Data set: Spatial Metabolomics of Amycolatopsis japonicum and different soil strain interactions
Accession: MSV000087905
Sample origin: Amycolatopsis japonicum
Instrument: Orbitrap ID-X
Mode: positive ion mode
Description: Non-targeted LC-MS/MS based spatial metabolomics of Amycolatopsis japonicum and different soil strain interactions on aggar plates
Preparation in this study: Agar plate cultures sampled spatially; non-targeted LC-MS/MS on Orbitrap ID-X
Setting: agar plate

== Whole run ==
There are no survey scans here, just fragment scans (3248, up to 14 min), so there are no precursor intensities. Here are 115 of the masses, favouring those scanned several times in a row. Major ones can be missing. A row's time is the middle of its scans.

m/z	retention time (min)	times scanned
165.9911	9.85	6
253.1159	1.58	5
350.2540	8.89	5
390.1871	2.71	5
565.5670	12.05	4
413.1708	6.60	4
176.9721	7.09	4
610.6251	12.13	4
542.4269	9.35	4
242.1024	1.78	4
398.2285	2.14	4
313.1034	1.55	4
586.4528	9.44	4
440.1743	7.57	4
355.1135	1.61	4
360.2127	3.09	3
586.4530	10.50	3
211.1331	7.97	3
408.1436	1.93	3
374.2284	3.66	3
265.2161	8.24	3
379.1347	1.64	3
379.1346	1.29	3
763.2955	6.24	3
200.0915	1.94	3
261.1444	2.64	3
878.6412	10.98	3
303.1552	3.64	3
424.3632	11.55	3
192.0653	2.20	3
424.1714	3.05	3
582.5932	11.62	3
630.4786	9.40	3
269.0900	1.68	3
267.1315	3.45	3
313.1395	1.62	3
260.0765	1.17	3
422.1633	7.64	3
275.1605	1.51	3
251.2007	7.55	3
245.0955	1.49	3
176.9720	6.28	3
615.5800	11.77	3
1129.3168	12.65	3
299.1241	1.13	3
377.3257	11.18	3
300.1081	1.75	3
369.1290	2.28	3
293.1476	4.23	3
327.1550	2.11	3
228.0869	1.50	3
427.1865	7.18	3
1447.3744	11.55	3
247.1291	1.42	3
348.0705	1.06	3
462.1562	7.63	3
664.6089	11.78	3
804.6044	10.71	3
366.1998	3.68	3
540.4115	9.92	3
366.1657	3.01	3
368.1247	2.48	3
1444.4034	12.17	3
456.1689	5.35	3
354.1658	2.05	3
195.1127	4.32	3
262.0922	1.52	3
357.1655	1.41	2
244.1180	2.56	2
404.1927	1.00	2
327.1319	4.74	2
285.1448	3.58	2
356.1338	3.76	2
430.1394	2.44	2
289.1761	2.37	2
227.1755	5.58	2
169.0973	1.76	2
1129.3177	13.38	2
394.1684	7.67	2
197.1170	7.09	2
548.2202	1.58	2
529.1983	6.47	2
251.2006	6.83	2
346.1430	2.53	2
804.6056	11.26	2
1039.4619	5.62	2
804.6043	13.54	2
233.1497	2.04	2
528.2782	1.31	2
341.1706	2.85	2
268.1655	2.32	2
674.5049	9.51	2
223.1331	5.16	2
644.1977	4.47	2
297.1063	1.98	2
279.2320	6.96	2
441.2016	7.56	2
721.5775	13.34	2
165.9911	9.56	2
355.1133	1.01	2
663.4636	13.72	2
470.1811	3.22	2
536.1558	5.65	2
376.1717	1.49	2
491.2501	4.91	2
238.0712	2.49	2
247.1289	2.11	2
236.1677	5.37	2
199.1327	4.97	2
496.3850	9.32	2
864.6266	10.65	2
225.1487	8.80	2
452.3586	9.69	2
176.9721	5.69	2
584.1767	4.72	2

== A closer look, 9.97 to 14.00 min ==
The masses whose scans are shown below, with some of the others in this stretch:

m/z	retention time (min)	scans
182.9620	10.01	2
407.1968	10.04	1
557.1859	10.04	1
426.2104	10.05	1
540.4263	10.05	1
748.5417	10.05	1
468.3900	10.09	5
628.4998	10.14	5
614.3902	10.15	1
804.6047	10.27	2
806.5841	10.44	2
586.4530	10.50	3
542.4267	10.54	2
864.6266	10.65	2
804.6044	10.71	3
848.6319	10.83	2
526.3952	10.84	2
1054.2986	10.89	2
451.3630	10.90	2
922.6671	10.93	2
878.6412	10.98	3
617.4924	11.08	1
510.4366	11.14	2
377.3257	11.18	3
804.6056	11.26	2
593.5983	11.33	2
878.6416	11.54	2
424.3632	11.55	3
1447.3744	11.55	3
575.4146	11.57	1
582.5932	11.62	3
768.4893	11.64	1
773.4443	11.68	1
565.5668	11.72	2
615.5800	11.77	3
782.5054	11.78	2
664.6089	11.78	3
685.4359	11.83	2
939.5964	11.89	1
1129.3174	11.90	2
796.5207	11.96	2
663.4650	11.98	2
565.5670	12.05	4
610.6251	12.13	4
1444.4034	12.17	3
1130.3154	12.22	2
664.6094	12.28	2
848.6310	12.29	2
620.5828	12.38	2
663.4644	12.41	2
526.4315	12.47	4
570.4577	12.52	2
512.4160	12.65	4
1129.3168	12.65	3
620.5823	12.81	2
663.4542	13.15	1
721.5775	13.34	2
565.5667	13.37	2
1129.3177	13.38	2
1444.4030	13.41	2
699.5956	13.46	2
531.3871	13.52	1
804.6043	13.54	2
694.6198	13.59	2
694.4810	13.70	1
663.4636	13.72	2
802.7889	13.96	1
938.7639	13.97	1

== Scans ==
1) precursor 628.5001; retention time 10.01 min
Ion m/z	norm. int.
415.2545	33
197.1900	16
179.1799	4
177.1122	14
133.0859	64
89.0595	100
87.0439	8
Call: Tentatively CCCCCCCCCCCCCCOCCOCCOCCOCCOCCOCCOCCOCCOCCO or a related isomer (C32H66O10, [M+NH4]+). Class: Organooxygen compounds.
Assigned peaks:
415.2545: C18H39O10+
197.1900: C13H25O+
179.1799: C13H23+
177.1122: C8H17O4+
133.0859: C6H13O3+
89.0595: C4H9O2+
87.0439: C4H7O2+

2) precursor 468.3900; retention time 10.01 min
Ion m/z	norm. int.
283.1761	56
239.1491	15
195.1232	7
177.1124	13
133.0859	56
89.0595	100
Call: C24H54NO7+; most likely C24H50O7 as [M+NH4]+. No structure assigned. Class: Organooxygen compounds.
Possible structures for C24H50O7 [M+NH4]+ (probability):
Hexaethylene glycol monododecyl ether, CCCCCCCCCCCCOCCOCCOCCOCCOCCOCCO, p=38%
CCCCCCCCCCC(C)OCCOCCOCCOCCOCCOCCO (in silico), p=5%
something else, p=57%
Assigned peaks:
239.1491: C10H23O6+
195.1232: C8H19O5+

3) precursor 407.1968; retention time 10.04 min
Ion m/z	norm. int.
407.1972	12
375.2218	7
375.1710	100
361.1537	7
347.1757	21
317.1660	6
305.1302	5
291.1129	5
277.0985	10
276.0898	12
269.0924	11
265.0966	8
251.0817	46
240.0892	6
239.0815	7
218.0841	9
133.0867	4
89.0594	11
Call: C24H27N2O4+; most likely C24H26N2O4 as [M+H]+. No structure assigned. Class: Diazanaphthalenes.
Assigned peaks:
407.1972: C24H27N2O4+ precursor
375.1710: C23H23N2O3+ loss of CH4O
361.1537: C22H21N2O3+ loss of C2H6O
347.1757: C22H23N2O2+ loss of C2H4O2
291.1129: C18H15N2O2+ loss of C6H12O2
276.0898: C17H12N2O2+•
269.0924: C15H13N2O3+ loss of C9H14O
265.0966: C16H13N2O2+ loss of C8H14O2
251.0817: C15H11N2O2+ loss of C9H16O2
239.0815: C14H11N2O2+ loss of C10H16O2

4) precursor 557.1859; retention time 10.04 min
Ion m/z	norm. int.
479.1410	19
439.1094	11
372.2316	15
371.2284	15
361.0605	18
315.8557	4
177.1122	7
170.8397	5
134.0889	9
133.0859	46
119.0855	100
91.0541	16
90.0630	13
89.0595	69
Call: By mass alone: 133.0859 C6H13O3+, 119.0855 C9H11+, 91.0541 C7H7+, 89.0595 C4H9O2+. Commonly read as 133.0859 (polyethylene glycol unit), 91.0541 (benzyl or tropylium), 89.0595 (polyethylene glycol unit), though other structures fit.

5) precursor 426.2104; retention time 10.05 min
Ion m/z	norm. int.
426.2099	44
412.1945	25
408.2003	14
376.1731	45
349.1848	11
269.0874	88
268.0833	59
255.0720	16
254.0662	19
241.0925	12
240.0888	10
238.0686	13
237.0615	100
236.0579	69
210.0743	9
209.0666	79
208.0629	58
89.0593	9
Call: Neutral losses: H2O to 408.2003. By mass alone: 89.0593 C4H9O2+.

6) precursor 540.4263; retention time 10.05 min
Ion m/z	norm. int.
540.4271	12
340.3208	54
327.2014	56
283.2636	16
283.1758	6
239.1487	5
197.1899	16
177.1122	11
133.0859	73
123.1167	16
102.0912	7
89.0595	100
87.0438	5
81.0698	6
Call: Ion formula probably C31H58NO6+.
Assigned peaks:
540.4271: C31H58NO6+ precursor
340.3208: C21H42NO2+
283.2636: C18H35O2+
239.1487: C10H23O6+
197.1899: C13H25O+
123.1167: C9H15+
102.0912: C5H12NO+
87.0438: C4H7O2+
81.0698: C6H9+

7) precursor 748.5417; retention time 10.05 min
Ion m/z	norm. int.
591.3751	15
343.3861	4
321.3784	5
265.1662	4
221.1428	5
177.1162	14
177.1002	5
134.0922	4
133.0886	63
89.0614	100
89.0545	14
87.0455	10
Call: Ion formula probably C36H78NO14+. Some main peaks are unassigned, so the spectrum may be mixed.

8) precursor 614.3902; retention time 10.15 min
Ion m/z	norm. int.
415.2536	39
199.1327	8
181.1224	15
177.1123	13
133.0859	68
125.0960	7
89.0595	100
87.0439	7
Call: C32H56NO10+; most likely C32H52O10 as [M+NH4]+. No structure assigned.
Assigned peaks:
415.2536: C18H39O10+ loss of C14H17N
199.1327: C11H19O3+
181.1224: C11H17O2+
177.1123: C8H17O4+
133.0859: C6H13O3+
125.0960: C8H13O+
89.0595: C4H9O2+
87.0439: C4H7O2+

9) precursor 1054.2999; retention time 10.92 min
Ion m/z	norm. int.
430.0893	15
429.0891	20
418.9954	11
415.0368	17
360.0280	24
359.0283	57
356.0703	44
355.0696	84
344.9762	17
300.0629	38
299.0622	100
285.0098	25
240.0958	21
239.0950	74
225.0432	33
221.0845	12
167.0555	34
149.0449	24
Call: Likely siloxane background ion.

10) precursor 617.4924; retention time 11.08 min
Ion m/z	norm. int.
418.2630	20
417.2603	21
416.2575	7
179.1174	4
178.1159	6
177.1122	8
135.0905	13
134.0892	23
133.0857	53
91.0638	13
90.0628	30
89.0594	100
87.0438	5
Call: Ion formula probably C30H69N2O10+. Another ion of the same compound would help confirm this.
Assigned peaks:
179.1174: C10H15N2O+
177.1122: C8H17O4+
133.0857: C6H13O3+
89.0594: C4H9O2+
87.0438: C4H7O2+

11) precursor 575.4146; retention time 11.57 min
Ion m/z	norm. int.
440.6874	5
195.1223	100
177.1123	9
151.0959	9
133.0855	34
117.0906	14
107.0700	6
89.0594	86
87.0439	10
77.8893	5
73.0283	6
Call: C29H60NaO9+; most likely C29H60O9 as [M+Na]+. No structure assigned. Another ion of the same compound would help confirm this.
Assigned peaks:
195.1223: C8H19O5+
177.1123: C8H17O4+
151.0959: C6H15O4+
133.0855: C6H13O3+
117.0906: C6H13O2+
107.0700: C4H11O3+
89.0594: C4H9O2+
87.0439: C4H7O2+
73.0283: C3H5O2+

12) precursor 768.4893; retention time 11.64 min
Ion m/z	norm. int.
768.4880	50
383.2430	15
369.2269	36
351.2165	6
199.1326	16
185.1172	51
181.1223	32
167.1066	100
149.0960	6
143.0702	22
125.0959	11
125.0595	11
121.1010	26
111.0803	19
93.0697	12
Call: [M+NH4]+ of Monactin (C41H66O12); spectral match. CCC1CC2CCC(O2)C(C)C(=O)OC(C)CC2CCC(O2)C(C)C(=O)OC(C)CC2CCC(O2)C(C)C(=O)OC(C)CC2CCC(O2)C(C)C(=O)O1. (Phenylpropanoids and polyketides / Macrolides and analogues).
Assigned peaks:
768.4880: C41H70NO12+ precursor
383.2430: C21H35O6+
369.2269: C20H33O6+
351.2165: C20H31O5+
199.1326: C11H19O3+
185.1172: C10H17O3+
181.1223: C11H17O2+
167.1066: C10H15O2+
149.0960: C10H13O+
143.0702: C7H11O3+
125.0959: C8H13O+
125.0595: C7H9O2+
121.1010: C9H13+
111.0803: C7H11O+
93.0697: C7H9+

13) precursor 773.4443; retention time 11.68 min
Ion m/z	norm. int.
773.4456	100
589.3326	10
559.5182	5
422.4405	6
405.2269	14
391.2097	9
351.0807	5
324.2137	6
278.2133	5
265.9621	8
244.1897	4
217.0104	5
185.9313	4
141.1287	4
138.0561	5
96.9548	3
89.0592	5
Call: Appears at about the same time as scan 12, and the two masses fit one molecule, C41H66O12, as [M+NH4]+ there and [M+Na]+ here. [M+Na]+ of C41H66O12, probably Monactin, CCC1CC2CCC(O2)C(C)C(=O)OC(C)CC2CCC(O2)C(C)C(=O)OC(C)CC2CCC(O2)C(C)C(=O)OC(C)CC2CCC(O2)C(C)C(=O)O1.

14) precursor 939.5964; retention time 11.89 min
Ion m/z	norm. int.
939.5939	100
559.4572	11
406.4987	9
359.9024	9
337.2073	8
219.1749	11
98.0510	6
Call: Ion formula probably C56H84NaO10+. Another ion of the same compound would help confirm this.

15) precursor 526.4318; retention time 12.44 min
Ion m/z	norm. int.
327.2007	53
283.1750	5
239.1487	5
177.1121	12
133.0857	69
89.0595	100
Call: C27H60NO8+; most likely C27H56O8 as [M+NH4]+. No structure assigned. Class: Organooxygen compounds.
Possible structures for C27H56O8 [M+NH4]+ (probability):
CCCCCCCCCCCCCOCCOCCOCCOCCOCCOCCOCCO, p=19%
CCCCCCCCCCCC(C)OCCOCCOCCOCCOCCOCCOCCO (in silico), p=10%
something else, p=71%
Assigned peaks:
327.2007: C14H31O8+ loss of C13H29N
283.1750: C12H27O7+
239.1487: C10H23O6+

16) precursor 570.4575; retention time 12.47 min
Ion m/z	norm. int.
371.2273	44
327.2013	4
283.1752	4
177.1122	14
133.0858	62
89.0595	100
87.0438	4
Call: C29H64NO9+; most likely C29H60O9 as [M+NH4]+. No structure assigned. Class: Organooxygen compounds.
Possible structures for C29H60O9 [M+NH4]+ (probability):
CCCCCCCCCCCC(C)OCCOCCOCCOCCOCCOCCOCCOCCO, p=26%
CCCCCCCCCCCCCOCCOCCOCCOCCOCCOCCOCCOCCO, p=14%
CCCCCCCCCCC(CC)OCCOCCOCCOCCOCCOCCOCCOCCO (in silico), p=4%
CCCCCCC(CCCCCC)OCCOCCOCCOCCOCCOCCOCCOCCO (in silico), p=3%
something else, p=53%
Assigned peaks:
371.2273: C16H35O9+ loss of C13H29N
327.2013: C14H31O8+
283.1752: C12H27O7+
177.1122: C8H17O4+
133.0858: C6H13O3+
89.0595: C4H9O2+
87.0438: C4H7O2+

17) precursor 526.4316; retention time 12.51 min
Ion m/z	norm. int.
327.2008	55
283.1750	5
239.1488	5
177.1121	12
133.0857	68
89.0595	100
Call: C27H60NO8+; most likely C27H56O8 as [M+NH4]+. No structure assigned. Class: Organooxygen compounds.
Possible structures for C27H56O8 [M+NH4]+ (probability):
CCCCCCCCCCCCCOCCOCCOCCOCCOCCOCCOCCO, p=19%
CCCCCCCCCCCC(C)OCCOCCOCCOCCOCCOCCOCCO (in silico), p=10%
something else, p=71%
Assigned peaks:
327.2008: C14H31O8+ loss of C13H29N
283.1750: C12H27O7+
239.1488: C10H23O6+

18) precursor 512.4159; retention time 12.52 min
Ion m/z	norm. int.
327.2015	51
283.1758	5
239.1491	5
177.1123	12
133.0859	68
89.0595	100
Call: C26H58NO8+; most likely C26H54O8 as [M+NH4]+. No structure assigned. Class: Organooxygen compounds.
Assigned peaks:
327.2015: C14H31O8+ loss of C12H27N
283.1758: C12H27O7+
239.1491: C10H23O6+
177.1123: C8H17O4+
133.0859: C6H13O3+
89.0595: C4H9O2+

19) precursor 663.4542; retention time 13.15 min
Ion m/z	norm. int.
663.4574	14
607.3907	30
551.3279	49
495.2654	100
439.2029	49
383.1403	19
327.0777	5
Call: Level 2: Tris(2,4-di-tert-butylphenyl)phosphate | C42H63O4P | [M+H]+ | CC(C)(C)c1ccc(OP(=O)(Oc2ccc(C(C)(C)C)cc2C(C)(C)C)Oc2ccc(C(C)(C)C)cc2C(C)(C)C)c(C(C)(C)C)c1. Class: Organic acids and derivatives / Organic phosphoric acids and derivatives.
Assigned peaks:
663.4574: C42H64O4P+ precursor
607.3907: C38H56O4P+ loss of C4H8
551.3279: C34H48O4P+ loss of C8H16
495.2654: C30H40O4P+ loss of C12H24
439.2029: C26H32O4P+
383.1403: C22H24O4P+

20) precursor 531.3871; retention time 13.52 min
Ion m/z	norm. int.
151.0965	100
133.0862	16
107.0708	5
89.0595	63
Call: C27H56NaO8+; most likely C27H56O8 as [M+Na]+. No structure assigned. Class: Organooxygen compounds. Another ion of the same compound would help confirm this.
Assigned peaks:
151.0965: C6H15O4+
107.0708: C4H11O3+

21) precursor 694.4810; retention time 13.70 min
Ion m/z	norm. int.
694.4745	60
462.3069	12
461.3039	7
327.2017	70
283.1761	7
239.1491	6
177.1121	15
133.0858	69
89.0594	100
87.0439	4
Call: By mass alone: 133.0858 C6H13O3+, 89.0594 C4H9O2+. Commonly read as 133.0858 (polyethylene glycol unit), 89.0594 (polyethylene glycol unit), though other structures fit.

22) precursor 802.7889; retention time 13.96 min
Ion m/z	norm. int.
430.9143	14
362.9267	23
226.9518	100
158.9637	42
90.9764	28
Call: Likely salt cluster ion: C9H13O20Cl2Na11K+.

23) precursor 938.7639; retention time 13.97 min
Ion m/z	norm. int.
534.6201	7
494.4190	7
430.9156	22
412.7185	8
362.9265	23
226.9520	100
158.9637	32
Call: Likely salt cluster ion: C10H17O27P2Na10K2+.

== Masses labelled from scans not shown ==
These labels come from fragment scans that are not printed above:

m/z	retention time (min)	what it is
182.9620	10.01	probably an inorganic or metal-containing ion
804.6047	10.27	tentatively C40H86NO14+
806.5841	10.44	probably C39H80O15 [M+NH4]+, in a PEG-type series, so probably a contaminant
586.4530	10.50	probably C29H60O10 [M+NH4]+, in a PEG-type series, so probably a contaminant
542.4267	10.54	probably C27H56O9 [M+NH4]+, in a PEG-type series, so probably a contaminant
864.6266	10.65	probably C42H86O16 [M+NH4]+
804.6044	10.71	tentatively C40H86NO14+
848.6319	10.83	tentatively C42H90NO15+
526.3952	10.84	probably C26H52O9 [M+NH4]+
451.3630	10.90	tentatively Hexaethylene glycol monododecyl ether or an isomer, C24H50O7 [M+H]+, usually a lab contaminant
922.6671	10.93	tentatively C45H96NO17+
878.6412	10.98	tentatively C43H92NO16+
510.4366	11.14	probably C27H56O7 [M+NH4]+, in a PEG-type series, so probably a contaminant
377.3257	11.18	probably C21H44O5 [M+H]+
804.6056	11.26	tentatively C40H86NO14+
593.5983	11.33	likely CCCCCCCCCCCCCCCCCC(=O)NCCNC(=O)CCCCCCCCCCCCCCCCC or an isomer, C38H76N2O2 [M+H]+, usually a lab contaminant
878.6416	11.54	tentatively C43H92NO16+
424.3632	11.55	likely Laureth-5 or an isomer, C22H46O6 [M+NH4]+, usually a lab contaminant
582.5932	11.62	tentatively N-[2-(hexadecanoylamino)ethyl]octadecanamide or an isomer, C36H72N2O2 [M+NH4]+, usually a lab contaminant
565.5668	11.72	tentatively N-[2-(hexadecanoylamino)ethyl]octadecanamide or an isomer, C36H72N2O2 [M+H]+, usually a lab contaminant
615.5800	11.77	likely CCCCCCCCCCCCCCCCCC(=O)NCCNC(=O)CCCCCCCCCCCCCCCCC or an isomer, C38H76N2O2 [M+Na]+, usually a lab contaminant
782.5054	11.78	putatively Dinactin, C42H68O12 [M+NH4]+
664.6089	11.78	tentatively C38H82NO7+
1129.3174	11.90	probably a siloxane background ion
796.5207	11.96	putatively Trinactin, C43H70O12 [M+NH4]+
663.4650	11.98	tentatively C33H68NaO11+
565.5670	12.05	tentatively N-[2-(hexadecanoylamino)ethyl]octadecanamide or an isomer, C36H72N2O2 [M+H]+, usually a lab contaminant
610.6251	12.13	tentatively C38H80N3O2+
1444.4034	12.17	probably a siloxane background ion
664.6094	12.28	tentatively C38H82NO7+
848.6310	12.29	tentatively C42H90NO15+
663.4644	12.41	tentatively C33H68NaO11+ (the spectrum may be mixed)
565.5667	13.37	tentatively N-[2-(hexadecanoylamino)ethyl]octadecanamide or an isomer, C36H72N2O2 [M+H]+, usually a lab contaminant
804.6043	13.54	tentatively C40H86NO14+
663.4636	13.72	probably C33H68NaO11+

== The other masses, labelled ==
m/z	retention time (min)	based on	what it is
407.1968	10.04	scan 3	probably C24H26N2O4 [M+H]+
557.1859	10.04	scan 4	unknown
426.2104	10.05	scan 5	unknown
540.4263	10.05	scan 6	tentatively C31H58NO6+
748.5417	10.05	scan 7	tentatively C36H78NO14+ (the spectrum may be mixed)
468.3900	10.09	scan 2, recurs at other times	probably C24H50O7 [M+NH4]+ (perhaps background, or a peak's tail)
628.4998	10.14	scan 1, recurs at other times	tentatively CCCCCCCCCCCCCCOCCOCCOCCOCCOCCOCCOCCOCCOCCO or an isomer, C32H66O10 [M+NH4]+, usually a lab contaminant (perhaps background, or a peak's tail)
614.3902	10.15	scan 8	probably C32H52O10 [M+NH4]+
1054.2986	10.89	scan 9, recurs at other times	probably a siloxane background ion (perhaps background, or a peak's tail)
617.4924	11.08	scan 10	tentatively C30H69N2O10+
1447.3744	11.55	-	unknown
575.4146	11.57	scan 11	probably C29H60O9 [M+Na]+
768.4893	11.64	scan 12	putatively Monactin, C41H66O12 [M+NH4]+
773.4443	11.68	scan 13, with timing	probably [M+Na]+ of the molecule that gives 768.4893 (putatively Monactin)
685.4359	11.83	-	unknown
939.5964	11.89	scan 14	tentatively C56H84NaO10+
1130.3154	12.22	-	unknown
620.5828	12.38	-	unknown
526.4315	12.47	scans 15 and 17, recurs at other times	probably C27H56O8 [M+NH4]+ (perhaps background, or a peak's tail)
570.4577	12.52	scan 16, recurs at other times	probably C29H60O9 [M+NH4]+ (perhaps background, or a peak's tail)
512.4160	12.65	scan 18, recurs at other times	probably C26H54O8 [M+NH4]+ (perhaps background, or a peak's tail)
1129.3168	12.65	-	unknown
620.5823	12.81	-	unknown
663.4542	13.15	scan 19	putatively Tris(2,4-di-tert-butylphenyl)phosphate, C42H63O4P [M+H]+, usually a lab contaminant
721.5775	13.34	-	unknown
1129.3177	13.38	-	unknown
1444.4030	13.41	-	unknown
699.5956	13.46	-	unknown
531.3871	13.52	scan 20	probably C27H56O8 [M+Na]+
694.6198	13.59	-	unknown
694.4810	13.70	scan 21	unknown
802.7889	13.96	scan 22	probably a salt cluster ion
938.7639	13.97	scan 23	probably a salt cluster ion

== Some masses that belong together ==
- At 11.64 min, 2 masses probably come from one molecule, putatively Monactin (C41H66O12): 768.4893 [M+NH4]+ and 773.4443 [M+Na]+.